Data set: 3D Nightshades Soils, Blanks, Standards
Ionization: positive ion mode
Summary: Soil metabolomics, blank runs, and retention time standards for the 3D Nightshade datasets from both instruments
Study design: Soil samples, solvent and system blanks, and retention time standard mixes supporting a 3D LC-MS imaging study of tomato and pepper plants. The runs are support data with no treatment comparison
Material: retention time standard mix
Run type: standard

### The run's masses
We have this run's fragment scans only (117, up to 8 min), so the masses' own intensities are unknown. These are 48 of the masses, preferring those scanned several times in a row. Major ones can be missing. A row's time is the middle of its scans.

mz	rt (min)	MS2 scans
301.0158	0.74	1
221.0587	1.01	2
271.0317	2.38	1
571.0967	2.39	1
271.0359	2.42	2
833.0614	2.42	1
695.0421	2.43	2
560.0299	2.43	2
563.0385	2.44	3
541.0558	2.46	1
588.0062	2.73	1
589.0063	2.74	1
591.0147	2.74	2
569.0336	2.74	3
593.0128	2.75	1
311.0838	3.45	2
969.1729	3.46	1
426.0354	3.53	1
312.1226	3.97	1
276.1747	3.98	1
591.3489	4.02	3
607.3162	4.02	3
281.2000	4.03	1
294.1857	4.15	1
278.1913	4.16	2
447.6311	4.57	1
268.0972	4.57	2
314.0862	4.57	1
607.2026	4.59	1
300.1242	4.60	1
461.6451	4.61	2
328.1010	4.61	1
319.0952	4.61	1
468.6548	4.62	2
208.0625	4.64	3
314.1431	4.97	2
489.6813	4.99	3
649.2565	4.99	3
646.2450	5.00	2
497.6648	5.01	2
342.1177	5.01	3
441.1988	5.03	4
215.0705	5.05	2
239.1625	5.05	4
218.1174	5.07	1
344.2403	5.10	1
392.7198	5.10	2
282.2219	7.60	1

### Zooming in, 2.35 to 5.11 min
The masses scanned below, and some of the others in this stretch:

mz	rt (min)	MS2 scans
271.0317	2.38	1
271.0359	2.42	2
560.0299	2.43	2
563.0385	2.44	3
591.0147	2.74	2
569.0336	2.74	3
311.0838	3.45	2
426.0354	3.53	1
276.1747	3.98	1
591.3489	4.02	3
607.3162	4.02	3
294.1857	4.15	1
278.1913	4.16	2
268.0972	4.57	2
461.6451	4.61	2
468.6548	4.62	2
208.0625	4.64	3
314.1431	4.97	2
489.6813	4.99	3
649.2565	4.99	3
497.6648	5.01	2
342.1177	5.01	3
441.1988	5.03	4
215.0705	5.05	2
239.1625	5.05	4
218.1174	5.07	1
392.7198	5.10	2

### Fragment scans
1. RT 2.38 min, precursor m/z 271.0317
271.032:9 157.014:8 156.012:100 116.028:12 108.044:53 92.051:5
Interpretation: sulfamethizole, C9H10N4O2S2, [M+H]+, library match (level 2). SMILES O=S(=O)(Nc1nnc(C)s1)c1ccc(N)cc1. Class: Benzenoids > Benzene and substituted derivatives.
Annotated peaks:
271.032: C9H11N4O2S2+ (precursor)
156.012: C6H6NO2S+ (piece *S(=O)(=O)c1ccc(N)cc1)
116.028: C3H6N3S+ (C6H5NO2S lost)
108.044: C6H6NO+ (C3H5N3OS2 lost)

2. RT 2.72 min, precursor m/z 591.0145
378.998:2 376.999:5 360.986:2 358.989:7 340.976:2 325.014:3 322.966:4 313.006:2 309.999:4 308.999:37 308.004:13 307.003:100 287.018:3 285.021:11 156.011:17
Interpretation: Composition C20H18Cl2N8NaO4S2+; not identified further. Class: Benzene and substituted derivatives.

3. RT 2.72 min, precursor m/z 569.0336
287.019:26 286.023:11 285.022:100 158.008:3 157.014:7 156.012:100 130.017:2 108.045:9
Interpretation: Composition C20H19Cl2N8O4S2+; not identified further. Class: Benzene and substituted derivatives.
Annotated peaks:
156.012: C6H6NO2S+
108.045: C6H6NO+

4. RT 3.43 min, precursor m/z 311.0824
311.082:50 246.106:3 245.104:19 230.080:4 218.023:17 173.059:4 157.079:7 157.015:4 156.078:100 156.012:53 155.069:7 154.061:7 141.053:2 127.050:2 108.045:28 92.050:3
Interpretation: Composition C12H15N4O4S+; not identified further.
Annotated peaks:
311.082: C12H15N4O4S+ (precursor)
245.104: C12H13N4O2+ (H2O2S lost)
218.023: C6H8N3O4S+ (C6H7N lost)
156.012: C6H6NO2S+ (C6H9N3O2 lost)
155.069: C8H11O3+ (C4H4N4OS lost)
154.061: C6H8N3O2+ (C6H7NO2S lost)
108.045: C6H6NO+

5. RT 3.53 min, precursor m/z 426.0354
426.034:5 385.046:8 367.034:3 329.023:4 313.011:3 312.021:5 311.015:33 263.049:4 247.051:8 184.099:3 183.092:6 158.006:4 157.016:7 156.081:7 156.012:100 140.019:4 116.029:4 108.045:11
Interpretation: Ion C15H16N5O4S3+, likely [M+H]+ of C15H15N5O4S3; structure open. Class: Benzene and substituted derivatives.
Annotated peaks:
426.034: C15H16N5O4S3+ (precursor)
156.081: C11H10N+
156.012: C6H6NO2S+
108.045: C6H6NO+
Structure candidates for C15H15N5O4S3 [M+H]+, most likely first:
Cc1nnc(NS(=O)(=O)c2ccc(NS(=O)(=O)c3ccc(N)cc3)cc2)s1 (in silico) (0.22)
not listed (0.78)

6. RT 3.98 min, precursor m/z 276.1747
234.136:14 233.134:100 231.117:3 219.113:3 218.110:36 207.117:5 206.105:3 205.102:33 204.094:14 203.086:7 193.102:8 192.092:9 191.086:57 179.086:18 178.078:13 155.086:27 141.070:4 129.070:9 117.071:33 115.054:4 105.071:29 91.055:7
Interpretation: Composition C20H22N+; not identified further. Class: Dibenzocycloheptenes.
Annotated peaks:
233.134: C18H17+ (C2H5N lost)
207.117: C16H15+ (C4H7N lost)
205.102: C16H13+ (C4H9N lost)
203.086: C16H11+ (C4H11N lost)
193.102: C15H13+ (C5H9N lost)
191.086: C15H11+ (C5H11N lost)
179.086: C14H11+ (C6H11N lost)
155.086: C12H11+ (C8H11N lost)
141.070: C11H9+ (C9H13N lost)
129.070: C10H9+ (C10H13N lost)
117.071: C9H9+ (C11H13N lost)
115.054: C9H7+ (C11H15N lost)
105.071: C8H9+ (C12H13N lost)
91.055: C7H7+ (C13H15N lost)

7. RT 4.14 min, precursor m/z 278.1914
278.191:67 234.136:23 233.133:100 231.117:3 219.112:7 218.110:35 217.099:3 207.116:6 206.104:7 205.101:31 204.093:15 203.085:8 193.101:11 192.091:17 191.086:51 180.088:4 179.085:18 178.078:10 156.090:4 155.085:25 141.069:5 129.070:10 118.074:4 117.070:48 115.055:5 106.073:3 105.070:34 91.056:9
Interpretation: [M+H]+ of Amitriptyline (C20H23N); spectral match. CN(C)CCC=C1c2ccccc2CCc2ccccc21.
Annotated peaks:
278.191: C20H24N+ (precursor)
233.133: C18H17+ (C2H7N lost)
207.116: C16H15+ (piece *C=C1c2ccccc2CCc2ccccc21)
205.101: C16H13+ (piece *C=C1c2ccccc2CCc2ccccc21)
193.101: C15H13+ (C5H11N lost)
191.086: C15H11+ (C5H13N lost)
179.085: C14H11+ (C6H13N lost)
155.085: C12H11+ (C8H13N lost)
141.069: C11H9+ (C9H15N lost)
129.070: C10H9+ (C10H15N lost)
117.070: C9H9+ (C11H15N lost)
115.055: C9H7+ (C11H17N lost)
105.070: C8H9+ (C12H15N lost)
91.056: C7H7+ benzyl/tropylium

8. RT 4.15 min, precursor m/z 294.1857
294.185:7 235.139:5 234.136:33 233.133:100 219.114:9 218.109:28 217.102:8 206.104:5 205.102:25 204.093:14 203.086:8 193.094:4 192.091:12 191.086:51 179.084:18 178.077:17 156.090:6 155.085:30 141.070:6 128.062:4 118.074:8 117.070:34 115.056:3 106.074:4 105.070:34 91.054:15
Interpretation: Composition C20H24NO+; not identified further. Class: Dibenzocycloheptenes.
Annotated peaks:
294.185: C20H24NO+ (precursor)
233.133: C18H17+ (C2H7NO lost)
217.102: C17H13+
205.102: C16H13+ (C4H11NO lost)
191.086: C15H11+ (C5H13NO lost)
179.084: C14H11+ (C6H13NO lost)
155.085: C12H11+ (C8H13NO lost)
141.070: C11H9+ (C9H15NO lost)
117.070: C9H9+ (C11H15NO lost)
105.070: C8H9+ (C12H15NO lost)
91.054: C7H7+

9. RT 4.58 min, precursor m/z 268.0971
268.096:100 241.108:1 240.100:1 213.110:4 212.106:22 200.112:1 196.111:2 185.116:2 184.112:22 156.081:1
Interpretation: Composition C16H14NO3+; not identified further. Class: Coumarins and derivatives.
Annotated peaks:
268.096: C16H14NO3+ (precursor)
240.100: C15H14NO2+ (CO lost)
212.106: C14H14NO+ (C2O2 lost)
196.111: C14H14N+ (C2O3 lost)
184.112: C13H14N+ (C3O3 lost)
156.081: C11H10N+ (C5H4O3 lost)

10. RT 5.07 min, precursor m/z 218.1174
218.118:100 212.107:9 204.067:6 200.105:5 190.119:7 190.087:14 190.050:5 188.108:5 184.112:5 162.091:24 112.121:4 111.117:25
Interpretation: Formula C13H15NO2 ([M+H]+), rings plus double bonds: 7. No structure assigned.
Annotated peaks:
218.118: C13H16NO2+ (precursor)
200.105: C13H14NO+ (H2O lost)
190.087: C11H12NO2+ (C2H4 lost)
188.108: C12H14NO+ (CH2O lost)
162.091: C10H12NO+ (C3H4O lost)

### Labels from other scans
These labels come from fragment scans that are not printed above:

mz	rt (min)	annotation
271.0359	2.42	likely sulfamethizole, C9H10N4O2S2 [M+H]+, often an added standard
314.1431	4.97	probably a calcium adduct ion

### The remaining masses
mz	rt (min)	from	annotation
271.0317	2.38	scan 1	putatively sulfamethizole, C9H10N4O2S2 [M+H]+, often an added standard
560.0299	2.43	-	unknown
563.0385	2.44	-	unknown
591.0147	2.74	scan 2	C20H18Cl2N8NaO4S2+
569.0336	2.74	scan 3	C20H19Cl2N8O4S2+
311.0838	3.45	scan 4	C12H15N4O4S+
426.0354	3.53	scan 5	probably C15H15N5O4S3 [M+H]+
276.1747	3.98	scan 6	C20H22N+
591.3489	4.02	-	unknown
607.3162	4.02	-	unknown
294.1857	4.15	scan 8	C20H24NO+
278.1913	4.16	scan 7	putatively Amitriptyline, C20H23N [M+H]+
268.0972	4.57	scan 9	C16H14NO3+
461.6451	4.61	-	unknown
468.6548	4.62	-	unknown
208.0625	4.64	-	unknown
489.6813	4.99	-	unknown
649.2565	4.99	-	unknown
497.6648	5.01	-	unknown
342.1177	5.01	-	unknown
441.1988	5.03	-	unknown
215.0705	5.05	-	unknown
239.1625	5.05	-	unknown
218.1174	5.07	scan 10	probably C13H15NO2 [M+H]+
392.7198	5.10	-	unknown